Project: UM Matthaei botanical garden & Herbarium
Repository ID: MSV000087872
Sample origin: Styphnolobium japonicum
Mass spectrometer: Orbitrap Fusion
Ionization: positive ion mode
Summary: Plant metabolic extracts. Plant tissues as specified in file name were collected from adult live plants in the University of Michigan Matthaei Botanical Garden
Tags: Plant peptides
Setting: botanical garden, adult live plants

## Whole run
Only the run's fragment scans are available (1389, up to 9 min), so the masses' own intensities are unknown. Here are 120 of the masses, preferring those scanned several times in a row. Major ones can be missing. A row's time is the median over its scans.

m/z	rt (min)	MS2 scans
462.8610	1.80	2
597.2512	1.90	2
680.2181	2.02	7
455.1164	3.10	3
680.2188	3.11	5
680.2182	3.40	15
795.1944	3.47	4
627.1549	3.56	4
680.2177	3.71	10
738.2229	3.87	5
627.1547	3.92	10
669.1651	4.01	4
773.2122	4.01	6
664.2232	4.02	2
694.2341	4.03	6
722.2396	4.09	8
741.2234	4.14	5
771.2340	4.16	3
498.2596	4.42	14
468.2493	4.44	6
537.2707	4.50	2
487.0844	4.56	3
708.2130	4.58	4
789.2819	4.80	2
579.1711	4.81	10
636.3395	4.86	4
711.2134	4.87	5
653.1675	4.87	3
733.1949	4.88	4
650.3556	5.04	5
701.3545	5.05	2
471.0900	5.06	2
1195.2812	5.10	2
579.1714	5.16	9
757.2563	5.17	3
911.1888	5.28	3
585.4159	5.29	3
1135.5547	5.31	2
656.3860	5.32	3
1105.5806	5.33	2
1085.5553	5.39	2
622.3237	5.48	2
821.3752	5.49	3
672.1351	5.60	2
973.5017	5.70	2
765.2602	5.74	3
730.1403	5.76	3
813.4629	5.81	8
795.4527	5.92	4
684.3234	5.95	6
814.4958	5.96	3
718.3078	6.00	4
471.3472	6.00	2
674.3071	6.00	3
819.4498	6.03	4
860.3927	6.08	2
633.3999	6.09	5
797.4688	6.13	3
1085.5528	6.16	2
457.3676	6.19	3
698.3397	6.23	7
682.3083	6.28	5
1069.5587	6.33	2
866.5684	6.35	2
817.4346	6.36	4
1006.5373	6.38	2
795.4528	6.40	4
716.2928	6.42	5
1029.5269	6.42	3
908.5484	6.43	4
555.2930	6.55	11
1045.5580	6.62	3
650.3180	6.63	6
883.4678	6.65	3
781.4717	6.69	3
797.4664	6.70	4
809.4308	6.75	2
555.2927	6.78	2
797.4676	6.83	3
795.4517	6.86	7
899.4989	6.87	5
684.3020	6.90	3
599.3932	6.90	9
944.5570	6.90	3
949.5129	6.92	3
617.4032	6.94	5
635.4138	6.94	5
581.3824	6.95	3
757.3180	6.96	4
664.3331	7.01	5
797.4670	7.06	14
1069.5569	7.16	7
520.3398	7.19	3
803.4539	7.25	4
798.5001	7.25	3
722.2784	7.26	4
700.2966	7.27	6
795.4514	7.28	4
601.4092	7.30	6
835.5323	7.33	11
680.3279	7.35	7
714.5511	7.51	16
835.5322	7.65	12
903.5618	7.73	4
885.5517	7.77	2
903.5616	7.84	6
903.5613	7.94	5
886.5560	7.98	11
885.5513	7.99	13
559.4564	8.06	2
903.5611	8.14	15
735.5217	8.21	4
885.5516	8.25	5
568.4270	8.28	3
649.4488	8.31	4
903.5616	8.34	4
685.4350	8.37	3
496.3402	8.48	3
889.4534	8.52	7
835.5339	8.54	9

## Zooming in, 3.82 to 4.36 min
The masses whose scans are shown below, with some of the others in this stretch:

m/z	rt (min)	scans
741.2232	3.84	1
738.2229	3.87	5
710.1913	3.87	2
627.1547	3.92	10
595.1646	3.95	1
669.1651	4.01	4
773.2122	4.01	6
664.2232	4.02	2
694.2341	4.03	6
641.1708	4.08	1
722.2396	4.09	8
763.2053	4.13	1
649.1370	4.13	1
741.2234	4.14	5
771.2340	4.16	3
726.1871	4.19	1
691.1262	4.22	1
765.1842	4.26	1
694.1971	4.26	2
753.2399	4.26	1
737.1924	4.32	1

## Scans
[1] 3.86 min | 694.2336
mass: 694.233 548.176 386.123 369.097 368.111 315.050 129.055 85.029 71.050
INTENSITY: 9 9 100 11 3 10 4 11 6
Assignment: Ion C32H40NO16+, likely [M+H]+ of C32H39NO16; structure open. Estimated probability 0.96. Likely class: Flavonoids.
Peaks: 71.050 = C4H7O+; 85.029 = C4H5O2+; 129.055 = C6H9O3+; 315.050 = C16H11O7+; 369.097 = C20H17O7+; 386.123 = C20H20NO7+; 548.176 = C26H30NO12+; 694.233 = precursor

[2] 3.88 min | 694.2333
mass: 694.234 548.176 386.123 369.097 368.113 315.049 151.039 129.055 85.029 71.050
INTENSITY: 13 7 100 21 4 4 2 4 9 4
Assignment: Ion C32H40NO16+, likely [M+H]+ of C32H39NO16; structure open. Estimated probability 0.96. Likely class: Flavonoids.
Peaks: 71.050 = C4H7O+; 85.029 = C4H5O2+; 369.097 = C20H17O7+; 386.123 = C20H20NO7+; 548.176 = C26H30NO12+; 694.234 = precursor

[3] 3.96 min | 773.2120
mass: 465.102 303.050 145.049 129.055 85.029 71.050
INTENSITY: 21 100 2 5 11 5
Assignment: Ion C33H41O21+, likely [M+H]+ of C33H40O21; structure open. Estimated probability 1.00. Likely class: Flavonoids.
Ranked candidates for C33H40O21 [M+H]+: 8% CC1OC(OC2C(Oc3c(-c4ccc(O)c(O)c4)oc4cc(OC5OC(CO)C(O)C(O)C5O)cc(O)c4c3=O)OC(CO)C(O)C2O)C(O)C(O)C1O; 4% CC1OC(OCC2OC(Oc3c(-c4ccc(O)cc4)oc4cc(O)c(OC5OC(CO)C(O)C(O)C5O)c(O)c4c3=O)C(O)C(O)C2O)C(O)C(O)C1O; 3% CC1OC(OCC2OC(Oc3cc(O)c4c(=O)c(OC5OC(CO)C(O)C(O)C5O)c(-c5ccc(O)c(O)c5)oc4c3)C(O)C(O)C2O)C(O)C(O)C1O; 85% something else
Peaks: 71.050 = C4H7O+; 85.029 = C4H5O2+; 129.055 = C6H9O3+; 303.050 = C15H11O7+; 465.102 = C21H21O12+

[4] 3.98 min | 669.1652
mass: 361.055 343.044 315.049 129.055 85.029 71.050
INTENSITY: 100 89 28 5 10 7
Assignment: Ion C29H33O18+, likely [M+H]+ of C29H32O18; structure open. Estimated probability 0.94.
Peaks: 71.050 = C4H7O+; 85.029 = C4H5O2+; 129.055 = C6H9O3+; 315.049 = C16H11O7+; 343.044 = C17H11O8+; 361.055 = C17H13O9+

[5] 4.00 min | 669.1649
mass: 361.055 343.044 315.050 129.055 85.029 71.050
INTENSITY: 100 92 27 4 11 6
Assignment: Ion C29H33O18+, likely [M+H]+ of C29H32O18; structure open. Estimated probability 0.94.
Peaks: 71.050 = C4H7O+; 85.029 = C4H5O2+; 129.055 = C6H9O3+; 315.050 = C16H11O7+; 343.044 = C17H11O8+; 361.055 = C17H13O9+

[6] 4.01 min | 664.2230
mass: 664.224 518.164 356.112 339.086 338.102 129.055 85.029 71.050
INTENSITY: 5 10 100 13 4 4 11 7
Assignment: Ion C31H38NO15+, likely [M+H]+ of C31H37NO15; structure open. Estimated probability 0.86. Likely class: Flavonoids.
Peaks: 71.050 = C4H7O+; 85.029 = C4H5O2+; 129.055 = C6H9O3+; 338.102 = C19H16NO5+; 339.086 = C19H15O6+; 356.112 = C19H18NO6+; 664.224 = precursor

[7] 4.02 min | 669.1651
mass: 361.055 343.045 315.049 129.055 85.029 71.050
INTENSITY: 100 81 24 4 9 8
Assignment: Ion C29H33O18+, likely [M+H]+ of C29H32O18; structure open. Estimated probability 0.94.
Peaks: 71.050 = C4H7O+; 85.029 = C4H5O2+; 129.055 = C6H9O3+; 343.045 = C17H11O8+; 361.055 = C17H13O9+

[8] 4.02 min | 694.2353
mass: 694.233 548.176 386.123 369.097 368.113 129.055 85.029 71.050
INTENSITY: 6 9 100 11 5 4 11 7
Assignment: Ion C32H40NO16+, likely [M+H]+ of C32H39NO16; structure open. Estimated probability 0.96. Likely class: Flavonoids.
Peaks: 71.050 = C4H7O+; 85.029 = C4H5O2+; 129.055 = C6H9O3+; 368.113 = C20H18NO6+; 369.097 = C20H17O7+; 386.123 = C20H20NO7+; 548.176 = C26H30NO12+; 694.233 = precursor

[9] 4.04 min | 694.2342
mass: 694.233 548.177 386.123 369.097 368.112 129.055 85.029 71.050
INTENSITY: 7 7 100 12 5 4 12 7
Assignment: Ion C32H40NO16+, likely [M+H]+ of C32H39NO16; structure open. Estimated probability 0.96. Likely class: Flavonoids.
Peaks: 71.050 = C4H7O+; 85.029 = C4H5O2+; 129.055 = C6H9O3+; 368.112 = C20H18NO6+; 369.097 = C20H17O7+; 386.123 = C20H20NO7+; 548.177 = C26H30NO12+; 694.233 = precursor

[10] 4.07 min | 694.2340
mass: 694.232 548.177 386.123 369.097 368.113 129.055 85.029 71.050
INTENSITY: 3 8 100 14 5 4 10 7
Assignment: Ion C32H40NO16+, likely [M+H]+ of C32H39NO16; structure open. Estimated probability 0.96. Likely class: Flavonoids.
Peaks: 71.050 = C4H7O+; 85.029 = C4H5O2+; 129.055 = C6H9O3+; 368.113 = C20H18NO6+; 369.097 = C20H17O7+; 386.123 = C20H20NO7+; 548.177 = C26H30NO12+; 694.232 = precursor

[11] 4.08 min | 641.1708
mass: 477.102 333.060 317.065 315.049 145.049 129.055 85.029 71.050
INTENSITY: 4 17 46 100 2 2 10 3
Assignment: Tentatively COc1cc(-c2oc3cc(O)cc(O)c3c(=O)c2OOC2OC(C)C(O)C(O)C2OC2OC(CO)C(O)C(O)C2O)ccc1O or a related isomer (C28H32O17, [M+H]+). Estimated probability 0.51. Likely class: Flavonoids.
Peaks: 85.029 = C4H5O2+; 315.049 = C16H11O7+; 317.065 = C16H13O7+; 333.060 = C16H13O8+

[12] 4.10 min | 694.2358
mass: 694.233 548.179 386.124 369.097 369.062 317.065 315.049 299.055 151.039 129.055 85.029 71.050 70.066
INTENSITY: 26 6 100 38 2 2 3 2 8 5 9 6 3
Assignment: Ion C32H40NO16+, likely [M+H]+ of C32H39NO16; structure open. Estimated probability 0.94. Likely class: Flavonoids.
Peaks: 71.050 = C4H7O+; 85.029 = C4H5O2+; 129.055 = C6H9O3+; 151.039 = C8H7O3+; 369.097 = C20H17O7+; 386.124 = C20H20NO7+; 548.179 = C26H30NO12+; 694.233 = precursor

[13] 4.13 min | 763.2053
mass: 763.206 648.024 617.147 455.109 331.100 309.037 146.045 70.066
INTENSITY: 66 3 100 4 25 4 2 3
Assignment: Tentatively CC1OC(Oc2c(-c3ccc(O)cc3)oc3cc(OC4OC(CO)C(O)C(O)C4OC4OC(C)C(O)C(O)C4O)cc(O)c3c2=O)C(O)C(O)C1O or a related isomer (C33H40O19, [M+Na]+). Estimated probability 0.52. Likely class: Flavonoids.
Ranked candidates for C33H40O19 [M+Na]+: 28% CC1OC(Oc2c(-c3ccc(O)cc3)oc3cc(OC4OC(CO)C(O)C(O)C4OC4OC(C)C(O)C(O)C4O)cc(O)c3c2=O)C(O)C(O)C1O; 23% Kaempferol-3-Glucoside-2''-Rhamnoside-7-Rhamnoside, CC1OC(Oc2cc(O)c3c(=O)c(OC4OC(CO)C(O)C(O)C4OC4OC(C)C(O)C(O)C4O)c(-c4ccc(O)cc4)oc3c2)C(O)C(O)C1O; 19% Kaempferol-3-O-robinoside-7-O-rhamnoside, CC1OC(OCC2OC(Oc3c(-c4ccc(O)cc4)oc4cc(OC5OC(C)C(O)C(O)C5O)cc(O)c4c3=O)C(O)C(O)C2O)C(O)C(O)C1O; 30% something else
Peaks: 331.100 = C12H20NaO9+; 617.147 = C27H30NaO15+; 763.206 = precursor

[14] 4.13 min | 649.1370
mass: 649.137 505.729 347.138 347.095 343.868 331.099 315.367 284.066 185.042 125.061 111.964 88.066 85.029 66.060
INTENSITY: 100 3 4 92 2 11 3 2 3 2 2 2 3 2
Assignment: Ion C27H30NaO17+, likely [M+Na]+ of C27H30O17; structure open. Estimated probability 0.97. Likely class: Flavonoids.
Peaks: 347.095 = C12H20NaO10+; 649.137 = precursor

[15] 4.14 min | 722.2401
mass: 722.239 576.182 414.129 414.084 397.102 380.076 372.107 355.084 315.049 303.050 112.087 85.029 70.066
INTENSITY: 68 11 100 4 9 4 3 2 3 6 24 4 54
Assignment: Ion C32H40N3O16+, likely [M+H]+ of C32H39N3O16; structure open. Estimated probability 0.77. Likely class: Flavonoids.
Peaks: 70.066 = C4H8N+; 85.029 = C4H5O2+; 112.087 = C5H10N3+; 380.076 = C20H14NO7+; 414.129 = C20H20N3O7+; 576.182 = C26H30N3O12+; 722.239 = precursor

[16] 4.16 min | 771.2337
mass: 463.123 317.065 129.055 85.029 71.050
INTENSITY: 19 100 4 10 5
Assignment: Tentatively COc1cc(-c2oc3cc(OC4OC(COC5OC(C)C(O)C(O)C5O)C(O)C(O)C4O)cc(O)c3c(=O)c2OC2OC(C)C(O)C(O)C2O)ccc1O or a related isomer (C34H42O20, [M+H]+). Estimated probability 0.52. Likely class: Flavonoids.
Peaks: 71.050 = C4H7O+; 85.029 = C4H5O2+; 129.055 = C6H9O3+; 317.065 = C16H13O7+; 463.123 = C22H23O11+

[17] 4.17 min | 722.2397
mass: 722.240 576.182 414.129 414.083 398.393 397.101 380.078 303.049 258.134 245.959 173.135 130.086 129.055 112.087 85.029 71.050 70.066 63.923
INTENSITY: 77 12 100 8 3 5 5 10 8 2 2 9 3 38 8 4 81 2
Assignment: Ion C32H40N3O16+, likely [M+H]+ of C32H39N3O16; structure open. Estimated probability 0.76. Likely class: Flavonoids.
Peaks: 70.066 = C4H8N+; 71.050 = C4H7O+; 85.029 = C4H5O2+; 112.087 = C5H10N3+; 130.086 = C6H12NO2+; 258.134 = C12H20NO5+; 414.083 = C20H16NO9+; 414.129 = C20H20N3O7+; 576.182 = C26H30N3O12+; 722.240 = precursor

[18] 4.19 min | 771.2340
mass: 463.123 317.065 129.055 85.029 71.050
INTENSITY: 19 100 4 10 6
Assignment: Tentatively COc1cc(-c2oc3cc(OC4OC(COC5OC(C)C(O)C(O)C5O)C(O)C(O)C4O)cc(O)c3c(=O)c2OC2OC(C)C(O)C(O)C2O)ccc1O or a related isomer (C34H42O20, [M+H]+). Estimated probability 0.52. Likely class: Flavonoids.
Peaks: 71.050 = C4H7O+; 85.029 = C4H5O2+; 129.055 = C6H9O3+; 317.065 = C16H13O7+

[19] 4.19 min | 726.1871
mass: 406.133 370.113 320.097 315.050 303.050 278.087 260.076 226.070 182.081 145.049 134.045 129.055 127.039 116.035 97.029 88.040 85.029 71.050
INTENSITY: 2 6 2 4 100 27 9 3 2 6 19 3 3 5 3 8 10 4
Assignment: Tentative composition C31H36NO19+. Estimated probability 0.84. Likely class: Flavonoids.
Peaks: 85.029 = C4H5O2+; 88.040 = C3H6NO2+; 116.035 = C4H6NO3+; 134.045 = C4H8NO4+; 145.049 = C6H9O4+; 260.076 = C10H14NO7+; 278.087 = C10H16NO8+; 303.050 = C15H11O7+; 315.050 = C16H11O7+; 370.113 = C16H20NO9+

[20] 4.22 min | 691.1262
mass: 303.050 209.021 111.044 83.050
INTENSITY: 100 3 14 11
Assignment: Tentative composition C27H32O19P+. Estimated probability 0.73.
Peaks: 83.050 = C5H7O+; 111.044 = C6H7O2+; 303.050 = C15H11O7+

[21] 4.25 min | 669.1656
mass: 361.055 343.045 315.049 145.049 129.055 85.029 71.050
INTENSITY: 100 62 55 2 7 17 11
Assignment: Level 3: related to the [M+H]+ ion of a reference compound, CC1OC(OCC2OC(Oc3c(-c4cccc(O)c4O)oc4cc(O)cc(O)c4c3=O)C(O)C(O)C2O)C(O)C(O)C1O, with +C2H2O2 (+58.0055 Da). Likely C29H32O18, observed as [M+H]+. The link is tentative.
Peaks: 71.050 = C4H7O+; 85.029 = C4H5O2+; 129.055 = C6H9O3+; 145.049 = C6H9O4+; 315.049 = C16H11O7+; 343.045 = C17H11O8+; 361.055 = C17H13O9+

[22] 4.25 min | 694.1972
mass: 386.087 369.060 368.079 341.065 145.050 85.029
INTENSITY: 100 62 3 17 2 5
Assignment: Ion C31H36NO17+, likely [M+H]+ of C31H35NO17; structure open. Estimated probability 0.81. Likely class: Flavonoids.
Peaks: 85.029 = C4H5O2+; 341.065 = C18H13O7+; 369.060 = C19H13O8+; 386.087 = C19H16NO8+

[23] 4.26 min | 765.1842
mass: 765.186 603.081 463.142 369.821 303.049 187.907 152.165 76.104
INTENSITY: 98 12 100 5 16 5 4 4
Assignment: Ion C32H38NaO20+, likely [M+Na]+ of C32H38O20; structure open. Estimated probability 0.74. Likely class: Flavonoids.
Ranked candidates for C32H38O20 [M+Na]+: 14% camellianoside, CC1OC(OCC2OC(Oc3c(-c4ccc(O)c(O)c4)oc4cc(O)cc(O)c4c3=O)C(O)C(O)C2O)C(O)C(OC2OCC(O)C(O)C2O)C1O; 8% CC1OC(OCC2OC(Oc3c(-c4ccc(O)c(O)c4)oc4cc(O)cc(O)c4c3=O)C(OC3OCC(O)(CO)C3O)C(O)C2O)C(O)C(O)C1O; 7% Quercetin 3-O-xylosyl-rutinoside, CC1OC(OCC2OC(Oc3c(-c4ccc(O)c(O)c4)oc4cc(O)cc(O)c4c3=O)C(O)C(O)C2O)C(O)C(OC2OC(CO)C(O)C2O)C1O; 6% CC1OC(OCC2OC(Oc3c(-c4ccc(O)c(O)c4)oc4cc(O)cc(O)c4c3=O)C(O)C(OC3OCC(O)C(O)C3O)C2O)C(O)C(O)C1O; 6% Quercetin-3-(2''-Apiosyl-6''rhamnosylglucoside), CC1OC(OCC2OC(Oc3c(-c4ccc(O)c(O)c4)oc4cc(O)cc(O)c4c3=O)C(O)C(O)C2O)C(OC2OCC(O)(CO)C2O)C(O)C1O; 59% something else
Peaks: 463.142 = C17H28NaO13+; 603.081 = C21H24NaO19+; 765.186 = precursor

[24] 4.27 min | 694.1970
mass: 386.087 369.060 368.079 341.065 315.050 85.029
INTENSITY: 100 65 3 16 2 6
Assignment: Ion C31H36NO17+, likely [M+H]+ of C31H35NO17; structure open. Estimated probability 0.81. Likely class: Flavonoids.
Peaks: 85.029 = C4H5O2+; 341.065 = C18H13O7+; 369.060 = C19H13O8+; 386.087 = C19H16NO8+

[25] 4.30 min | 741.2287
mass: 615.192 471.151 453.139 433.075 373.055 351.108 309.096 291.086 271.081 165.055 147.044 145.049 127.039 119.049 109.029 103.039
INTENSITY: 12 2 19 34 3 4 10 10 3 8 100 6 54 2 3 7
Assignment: Comes out with scan 13, and together they fit one molecule, C33H40O19, as [M+Na]+ there and [M+H]+ here. Without that clue: Fragments with one fitting formula: 127.039 C6H7O3+, 103.039 C4H7O3+.

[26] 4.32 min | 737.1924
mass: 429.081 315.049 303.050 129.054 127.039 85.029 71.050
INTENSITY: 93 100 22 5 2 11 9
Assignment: Tentative composition C33H37O19+. Estimated probability 0.64.
Peaks: 71.050 = C4H7O+; 85.029 = C4H5O2+; 129.054 = C6H9O3+; 303.050 = C15H11O7+; 315.049 = C16H11O7+; 429.081 = C21H17O10+

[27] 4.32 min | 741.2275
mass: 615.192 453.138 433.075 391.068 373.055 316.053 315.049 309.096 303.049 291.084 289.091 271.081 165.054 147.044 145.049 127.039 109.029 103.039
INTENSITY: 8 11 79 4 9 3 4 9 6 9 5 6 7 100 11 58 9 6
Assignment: Comes out with scan 13, and together they fit one molecule, C33H40O19, as [M+Na]+ there and [M+H]+ here. So this ion is probably C33H41O19+.
Peaks: 103.039 = C4H7O3+; 109.029 = C6H5O2+; 127.039 = C6H7O3+; 145.049 = C6H9O4+; 147.044 = C9H7O2+; 165.054 = C9H9O3+; 289.091 = C12H17O8+; 373.055 = C18H13O9+; 391.068 = C18H15O10+; 615.192 = C27H35O16+

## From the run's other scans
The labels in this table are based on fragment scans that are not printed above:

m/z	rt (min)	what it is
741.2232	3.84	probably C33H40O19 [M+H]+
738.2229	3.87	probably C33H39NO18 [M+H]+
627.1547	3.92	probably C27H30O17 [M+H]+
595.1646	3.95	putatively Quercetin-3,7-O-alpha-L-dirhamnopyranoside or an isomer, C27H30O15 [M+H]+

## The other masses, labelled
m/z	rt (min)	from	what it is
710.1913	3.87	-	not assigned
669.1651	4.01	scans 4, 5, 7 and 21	probably C29H32O18 [M+H]+
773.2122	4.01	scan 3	probably C33H40O21 [M+H]+
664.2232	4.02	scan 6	probably C31H37NO15 [M+H]+
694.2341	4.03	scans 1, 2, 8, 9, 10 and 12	probably C32H39NO16 [M+H]+
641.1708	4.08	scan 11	tentatively COc1cc(-c2oc3cc(O)cc(O)c3c(=O)c2OOC2OC(C)C(O)C(O)C2OC2OC(CO)C(O)C(O)C2O)ccc1O or an isomer, C28H32O17 [M+H]+
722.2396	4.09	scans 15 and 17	probably C32H39N3O16 [M+H]+
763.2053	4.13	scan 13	tentatively CC1OC(Oc2c(-c3ccc(O)cc3)oc3cc(OC4OC(CO)C(O)C(O)C4OC4OC(C)C(O)C(O)C4O)cc(O)c3c2=O)C(O)C(O)C1O or an isomer, C33H40O19 [M+Na]+
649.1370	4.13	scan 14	probably C27H30O17 [M+Na]+
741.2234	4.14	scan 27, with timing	probably [M+H]+ of the molecule that gives 763.2053 (C33H40O19)
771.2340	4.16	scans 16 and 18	tentatively COc1cc(-c2oc3cc(OC4OC(COC5OC(C)C(O)C(O)C5O)C(O)C(O)C4O)cc(O)c3c(=O)c2OC2OC(C)C(O)C(O)C2O)ccc1O or an isomer, C34H42O20 [M+H]+
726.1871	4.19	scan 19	tentatively C31H36NO19+
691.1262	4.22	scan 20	tentatively C27H32O19P+
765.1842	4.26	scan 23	probably C32H38O20 [M+Na]+
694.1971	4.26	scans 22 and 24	probably C31H35NO17 [M+H]+
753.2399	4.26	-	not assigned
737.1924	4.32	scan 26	tentatively C33H37O19+

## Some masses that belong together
- At 4.13 min, 2 masses probably come from one molecule, tentatively CC1OC(Oc2c(-c3ccc(O)cc3)oc3cc(OC4OC(CO)C(O)C(O)C4OC4OC(C)C(O)C(O)C4O)cc(O)c3c2=O)C(O)C(O)C1O or an isomer (C33H40O19): 763.2053 [M+Na]+ and 741.2234 [M+H]+.